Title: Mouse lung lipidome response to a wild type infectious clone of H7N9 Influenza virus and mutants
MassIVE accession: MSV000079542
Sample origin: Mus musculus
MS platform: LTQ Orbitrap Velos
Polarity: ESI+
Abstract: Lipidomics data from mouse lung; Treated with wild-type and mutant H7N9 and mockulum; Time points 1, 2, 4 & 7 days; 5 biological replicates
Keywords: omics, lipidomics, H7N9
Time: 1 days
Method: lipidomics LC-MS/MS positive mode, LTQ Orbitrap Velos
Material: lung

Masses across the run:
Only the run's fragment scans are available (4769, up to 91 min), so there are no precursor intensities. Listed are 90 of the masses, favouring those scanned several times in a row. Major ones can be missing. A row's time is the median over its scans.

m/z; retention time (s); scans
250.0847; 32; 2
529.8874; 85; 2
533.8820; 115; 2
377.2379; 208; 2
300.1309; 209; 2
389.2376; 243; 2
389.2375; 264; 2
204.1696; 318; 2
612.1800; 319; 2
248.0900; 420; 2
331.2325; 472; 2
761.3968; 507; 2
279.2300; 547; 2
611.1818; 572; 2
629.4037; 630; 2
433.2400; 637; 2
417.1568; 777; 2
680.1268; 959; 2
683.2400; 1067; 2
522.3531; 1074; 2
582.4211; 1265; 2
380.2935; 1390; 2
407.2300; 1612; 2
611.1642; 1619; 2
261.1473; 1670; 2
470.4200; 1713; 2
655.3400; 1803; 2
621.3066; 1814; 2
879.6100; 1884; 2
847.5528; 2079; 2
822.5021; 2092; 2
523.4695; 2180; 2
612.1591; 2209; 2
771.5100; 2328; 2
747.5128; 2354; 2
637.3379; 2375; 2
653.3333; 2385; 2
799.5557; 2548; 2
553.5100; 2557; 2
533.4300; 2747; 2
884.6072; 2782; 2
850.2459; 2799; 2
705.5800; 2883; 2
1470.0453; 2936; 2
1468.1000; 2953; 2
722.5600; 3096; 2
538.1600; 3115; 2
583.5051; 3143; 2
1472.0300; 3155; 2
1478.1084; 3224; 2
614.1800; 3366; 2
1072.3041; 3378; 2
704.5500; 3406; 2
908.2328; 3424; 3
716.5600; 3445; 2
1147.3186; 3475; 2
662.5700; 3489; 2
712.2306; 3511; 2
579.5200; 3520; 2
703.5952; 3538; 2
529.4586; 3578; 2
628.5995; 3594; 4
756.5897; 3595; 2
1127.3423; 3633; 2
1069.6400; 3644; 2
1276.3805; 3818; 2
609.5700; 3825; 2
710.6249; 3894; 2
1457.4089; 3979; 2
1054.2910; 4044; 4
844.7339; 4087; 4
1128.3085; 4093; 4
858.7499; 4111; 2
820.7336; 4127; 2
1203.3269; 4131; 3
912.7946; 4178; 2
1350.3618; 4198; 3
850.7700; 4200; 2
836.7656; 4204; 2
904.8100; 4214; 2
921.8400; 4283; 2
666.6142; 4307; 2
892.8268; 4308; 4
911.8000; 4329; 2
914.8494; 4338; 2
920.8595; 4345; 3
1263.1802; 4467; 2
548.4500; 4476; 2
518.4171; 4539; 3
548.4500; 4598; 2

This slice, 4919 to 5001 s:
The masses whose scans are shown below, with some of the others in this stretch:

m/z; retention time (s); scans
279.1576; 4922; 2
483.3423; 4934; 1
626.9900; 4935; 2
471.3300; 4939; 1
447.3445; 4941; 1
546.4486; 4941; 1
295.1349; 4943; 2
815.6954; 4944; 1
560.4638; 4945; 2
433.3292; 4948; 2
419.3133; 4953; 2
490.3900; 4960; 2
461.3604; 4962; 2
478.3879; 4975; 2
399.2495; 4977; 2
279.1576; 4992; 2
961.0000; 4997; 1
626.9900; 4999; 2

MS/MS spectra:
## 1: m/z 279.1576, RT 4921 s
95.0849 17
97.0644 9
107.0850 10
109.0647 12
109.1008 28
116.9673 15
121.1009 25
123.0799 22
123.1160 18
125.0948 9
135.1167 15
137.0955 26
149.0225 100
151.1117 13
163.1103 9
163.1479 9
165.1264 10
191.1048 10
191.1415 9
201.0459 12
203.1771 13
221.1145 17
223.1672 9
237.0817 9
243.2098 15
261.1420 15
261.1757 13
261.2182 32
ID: Ion C16H23O4+, likely [M+H]+ of C16H22O4; structure open. Confidence 0.78. Likely class: Benzene and substituted derivatives.
Fragment ions: 191.1415 = C13H19O+ loss of C3H4O3 | 165.1264 = C11H17O+ loss of C5H6O3 | 163.1479 = C12H19+ loss of C4H4O4 | 163.1103 = C11H15O+ loss of C5H8O3 | 151.1117 = C10H15O+ loss of C6H8O3 | 149.0225 = C8H5O3+ loss of C8H18O | 137.0955 = C9H13O+ loss of C7H10O3 | 135.1167 = C10H15+ loss of C6H8O4 | 125.0948 = C8H13O+ loss of C8H10O3 | 123.1160 = C9H15+ loss of C7H8O4 | 123.0799 = C8H11O+ loss of C8H12O3 | 121.1009 = C9H13+ loss of C7H10O4 | 109.1008 = C8H13+ loss of C8H10O4 | 109.0647 = C7H9O+ loss of C9H14O3 | 107.0850 = C8H11+ loss of C8H12O4 | 97.0644 = C6H9O+ loss of C10H14O3 | 95.0849 = C7H11+ loss of C9H12O4
Structure candidates for C16H22O4 [M+H]+, most likely first: Dibutyl phthalate, CCCCOC(=O)c1ccccc1C(=O)OCCCC, p=8% | Octyl hydrogen phthalate, CCCCCCCCOC(=O)c1ccccc1C(=O)O, p=4% | not listed, p=88%

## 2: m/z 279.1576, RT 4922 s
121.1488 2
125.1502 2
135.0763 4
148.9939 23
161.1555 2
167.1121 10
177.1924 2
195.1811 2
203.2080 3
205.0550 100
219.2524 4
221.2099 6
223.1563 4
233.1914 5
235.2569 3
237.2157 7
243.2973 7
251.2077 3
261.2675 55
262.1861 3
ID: The ion is C16H23O4+. This scan alone may not settle the call. Much of the strong signal is not assigned to this ion.

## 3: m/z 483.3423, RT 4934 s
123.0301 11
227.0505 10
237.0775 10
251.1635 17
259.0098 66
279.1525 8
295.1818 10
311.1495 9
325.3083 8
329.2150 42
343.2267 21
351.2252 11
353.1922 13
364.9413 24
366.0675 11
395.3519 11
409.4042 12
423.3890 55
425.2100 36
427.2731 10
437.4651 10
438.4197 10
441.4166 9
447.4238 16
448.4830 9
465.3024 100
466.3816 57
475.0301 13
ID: Best ion formula, uncertain: C29H48NaO4+. Another ion of the same compound would help confirm this.

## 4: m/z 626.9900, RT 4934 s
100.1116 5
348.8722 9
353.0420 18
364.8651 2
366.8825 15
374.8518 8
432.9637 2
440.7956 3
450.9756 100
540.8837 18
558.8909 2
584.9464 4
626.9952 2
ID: Reads as inorganic or metal-containing ion. Confidence 0.80.

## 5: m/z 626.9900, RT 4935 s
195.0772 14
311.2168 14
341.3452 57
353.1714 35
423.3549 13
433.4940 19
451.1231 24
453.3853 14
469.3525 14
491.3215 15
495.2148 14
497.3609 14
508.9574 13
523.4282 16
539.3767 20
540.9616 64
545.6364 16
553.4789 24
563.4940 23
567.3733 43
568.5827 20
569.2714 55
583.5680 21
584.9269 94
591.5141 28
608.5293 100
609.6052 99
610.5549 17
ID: Reads as inorganic or metal-containing ion. This scan alone may not settle the call. Confidence 0.78.

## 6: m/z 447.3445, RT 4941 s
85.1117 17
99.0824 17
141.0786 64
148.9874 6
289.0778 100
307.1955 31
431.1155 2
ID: Best ion formula, uncertain: C28H47O4+. Much of the strong signal is not assigned to this ion.

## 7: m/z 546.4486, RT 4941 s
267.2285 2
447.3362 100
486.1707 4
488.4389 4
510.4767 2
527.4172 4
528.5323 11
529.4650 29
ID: Best ion formula, uncertain: C34H60NO4+. This scan alone may not settle the call.

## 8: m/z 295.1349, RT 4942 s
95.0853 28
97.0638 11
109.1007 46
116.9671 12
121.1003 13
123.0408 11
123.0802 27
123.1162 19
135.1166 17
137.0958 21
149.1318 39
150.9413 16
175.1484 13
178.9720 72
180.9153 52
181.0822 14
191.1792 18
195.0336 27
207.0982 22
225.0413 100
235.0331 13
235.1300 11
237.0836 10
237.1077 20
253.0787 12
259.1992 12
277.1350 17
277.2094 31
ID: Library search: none. No formula scored well. Low-mass fragments fit 149.1318 C11H17+, 137.0958 C9H13O+, 135.1166 C10H15+, 123.1162 C9H15+, 123.0802 C8H11O+, 121.1003 C9H13+, 109.1007 C8H13+, 95.0853 C7H11+.

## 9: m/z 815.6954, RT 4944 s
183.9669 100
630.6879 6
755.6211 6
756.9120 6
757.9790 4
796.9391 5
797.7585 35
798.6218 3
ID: Best ion formula, uncertain: C47H96N2O6P+.

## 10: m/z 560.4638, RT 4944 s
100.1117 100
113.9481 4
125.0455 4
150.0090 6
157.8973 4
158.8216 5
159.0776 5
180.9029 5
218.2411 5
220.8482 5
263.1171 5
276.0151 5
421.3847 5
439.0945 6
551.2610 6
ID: Best ion formula, uncertain: C35H62NO4+. Confidence 0.69.
Fragment ions: 100.1117 = C6H14N+

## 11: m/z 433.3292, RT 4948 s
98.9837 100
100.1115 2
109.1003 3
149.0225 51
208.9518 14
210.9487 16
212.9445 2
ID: Best ion formula, uncertain: C27H45O4+. Much of the strong signal is not assigned to this ion.

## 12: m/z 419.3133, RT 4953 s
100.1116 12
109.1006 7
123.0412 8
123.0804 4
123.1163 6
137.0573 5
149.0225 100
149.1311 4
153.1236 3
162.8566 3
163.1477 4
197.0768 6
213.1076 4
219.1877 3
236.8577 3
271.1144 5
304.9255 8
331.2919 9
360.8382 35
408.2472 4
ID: [M+H]+ of C26H42O4; a weak lead is Diisononyl phthalate, CC(C)CCCCCCOC(=O)c1ccccc1C(=O)OCCCCCCC(C)C or something close to it. Confidence 0.55.
Fragment ions: 149.1311 = C11H17+ | 149.0225 = C8H5O3+ | 123.1163 = C9H15+ | 123.0804 = C8H11O+ | 109.1006 = C8H13+
Structure candidates for C26H42O4 [M+H]+, most likely first: Diisononyl phthalate, CC(C)CCCCCCOC(=O)c1ccccc1C(=O)OCCCCCCC(C)C, p=50% | not listed, p=50%

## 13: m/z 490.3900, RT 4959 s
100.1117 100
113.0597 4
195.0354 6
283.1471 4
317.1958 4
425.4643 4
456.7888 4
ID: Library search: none. Tentative formulas, best first: C27H56NO4S+, score 0.26. Low-mass fragments fit 100.1117 C6H14N+.

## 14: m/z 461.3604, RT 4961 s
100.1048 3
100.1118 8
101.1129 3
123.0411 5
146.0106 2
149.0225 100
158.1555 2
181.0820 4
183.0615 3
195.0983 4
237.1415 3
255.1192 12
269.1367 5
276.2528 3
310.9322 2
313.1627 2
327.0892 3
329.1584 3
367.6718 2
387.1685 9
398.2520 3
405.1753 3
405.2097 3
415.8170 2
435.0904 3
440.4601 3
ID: Ion C29H49O4+, likely [M+H]+ of C29H48O4; structure open. Confidence 0.86. Likely class: Benzene and substituted derivatives. This scan alone may not settle the call.
Fragment ions: 149.0225 = C8H5O3+
Structure candidates for C29H48O4 [M+H]+, most likely first: 1-O-decyl 2-O-undecyl benzene-1,2-dicarboxylate, CCCCCCCCCCCOC(=O)c1ccccc1C(=O)OCCCCCCCCCC, p=13% | 2-henicosoxycarbonylbenzoic acid, CCCCCCCCCCCCCCCCCCCCCOC(=O)c1ccccc1C(=O)O, p=8% | not listed, p=79%

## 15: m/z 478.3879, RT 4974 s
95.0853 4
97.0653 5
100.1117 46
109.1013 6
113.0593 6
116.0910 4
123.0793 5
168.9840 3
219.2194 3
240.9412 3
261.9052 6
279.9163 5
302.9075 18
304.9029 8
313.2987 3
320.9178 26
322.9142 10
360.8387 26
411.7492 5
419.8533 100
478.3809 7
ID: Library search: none. No formula scored well. Low-mass fragments fit 113.0593 C6H9O2+, 109.1013 C8H13+, 100.1117 C6H14N+.

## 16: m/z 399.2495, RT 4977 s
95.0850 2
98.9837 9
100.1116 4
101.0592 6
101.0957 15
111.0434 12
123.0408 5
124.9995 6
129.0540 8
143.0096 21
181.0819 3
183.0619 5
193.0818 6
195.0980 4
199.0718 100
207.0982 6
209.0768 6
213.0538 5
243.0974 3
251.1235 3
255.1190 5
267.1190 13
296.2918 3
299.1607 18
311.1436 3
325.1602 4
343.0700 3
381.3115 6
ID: [M+H]+ of C18H39O7P; probably Tri(butoxyethyl)phosphate, CCCCOCCOP(=O)(OCCOCCCC)OCCOCCCC or a near isomer. Confidence 0.87. Likely class: Organic phosphoric acids and derivatives.
Fragment ions: 299.1607 = C12H28O6P+ loss of C6H12O | 199.0718 = C6H16O5P+ | 143.0096 = C2H8O5P+ | 129.0540 = C6H9O3+ | 124.9995 = C2H6O4P+ | 111.0434 = C6H7O2+ | 101.0957 = C6H13O+ | 101.0592 = C5H9O2+ | 98.9837 = H4O4P+
Structure candidates for C18H39O7P [M+H]+, most likely first: Tri(butoxyethyl)phosphate, CCCCOCCOP(=O)(OCCOCCCC)OCCOCCCC, p=44% | not listed, p=56%

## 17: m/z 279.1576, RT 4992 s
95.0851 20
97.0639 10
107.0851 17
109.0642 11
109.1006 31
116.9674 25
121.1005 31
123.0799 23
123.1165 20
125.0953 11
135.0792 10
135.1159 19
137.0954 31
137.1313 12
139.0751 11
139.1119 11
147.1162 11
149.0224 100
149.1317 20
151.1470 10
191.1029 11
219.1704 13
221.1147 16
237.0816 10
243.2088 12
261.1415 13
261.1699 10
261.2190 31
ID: Ion C16H23O4+, likely [M+H]+ of C16H22O4; structure open. Confidence 0.86. Likely class: Benzene and substituted derivatives.
Fragment ions: 151.1470 = C11H19+ loss of C5H4O4 | 149.1317 = C11H17+ loss of C5H6O4 | 149.0224 = C8H5O3+ loss of C8H18O | 147.1162 = C11H15+ loss of C5H8O4 | 139.1119 = C9H15O+ loss of C7H8O3 | 139.0751 = C8H11O2+ loss of C8H12O2 | 137.1313 = C10H17+ loss of C6H6O4 | 137.0954 = C9H13O+ loss of C7H10O3 | 135.1159 = C10H15+ loss of C6H8O4 | 135.0792 = C9H11O+ loss of C7H12O3 | 125.0953 = C8H13O+ loss of C8H10O3 | 123.1165 = C9H15+ loss of C7H8O4 | 123.0799 = C8H11O+ loss of C8H12O3 | 121.1005 = C9H13+ loss of C7H10O4 | 109.1006 = C8H13+ loss of C8H10O4 | 109.0642 = C7H9O+ loss of C9H14O3 | 107.0851 = C8H11+ loss of C8H12O4 | 97.0639 = C6H9O+ loss of C10H14O3 | 95.0851 = C7H11+ loss of C9H12O4
Structure candidates for C16H22O4 [M+H]+, most likely first: Dibutyl phthalate, CCCCOC(=O)c1ccccc1C(=O)OCCCC, p=12% | Diisobutyl phthalate, CC(C)COC(=O)c1ccccc1C(=O)OCC(C)C, p=4% | not listed, p=84%

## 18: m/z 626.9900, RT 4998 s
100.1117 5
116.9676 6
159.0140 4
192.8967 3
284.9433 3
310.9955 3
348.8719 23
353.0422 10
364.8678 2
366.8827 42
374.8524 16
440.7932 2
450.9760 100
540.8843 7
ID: Reads as inorganic or metal-containing ion. Confidence 0.80.

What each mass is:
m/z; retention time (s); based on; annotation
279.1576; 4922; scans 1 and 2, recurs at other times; probably C16H22O4 [M+H]+ (perhaps background, or a peak's tail)
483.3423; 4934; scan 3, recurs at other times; tentatively C29H48NaO4+ (perhaps background, or a peak's tail)
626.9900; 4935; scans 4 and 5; probably an inorganic or metal-containing ion
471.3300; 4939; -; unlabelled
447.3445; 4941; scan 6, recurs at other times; tentatively C28H47O4+ (the spectrum may be mixed) (perhaps background, or a peak's tail)
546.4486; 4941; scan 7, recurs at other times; tentatively C34H60NO4+ (perhaps background, or a peak's tail)
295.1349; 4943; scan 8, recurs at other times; unlabelled (perhaps background, or a peak's tail)
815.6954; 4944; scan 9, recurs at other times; tentatively C47H96N2O6P+ (perhaps background, or a peak's tail)
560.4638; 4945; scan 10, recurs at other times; tentatively C35H62NO4+ (perhaps background, or a peak's tail)
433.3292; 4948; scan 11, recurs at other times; tentatively C27H45O4+ (the spectrum may be mixed) (perhaps background, or a peak's tail)
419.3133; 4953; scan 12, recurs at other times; tentatively Diisononyl phthalate or an isomer, C26H42O4 [M+H]+, usually a lab contaminant (perhaps background, or a peak's tail)
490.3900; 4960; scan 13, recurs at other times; unlabelled (perhaps background, or a peak's tail)
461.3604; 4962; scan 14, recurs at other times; probably C29H48O4 [M+H]+ (perhaps background, or a peak's tail)
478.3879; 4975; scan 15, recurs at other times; unlabelled (perhaps background, or a peak's tail)
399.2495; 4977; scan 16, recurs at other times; likely Tri(butoxyethyl)phosphate or an isomer, C18H39O7P [M+H]+, usually a lab contaminant (perhaps background, or a peak's tail)
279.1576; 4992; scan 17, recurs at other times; probably C16H22O4 [M+H]+ (perhaps background, or a peak's tail)
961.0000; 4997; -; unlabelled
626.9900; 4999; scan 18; probably an inorganic or metal-containing ion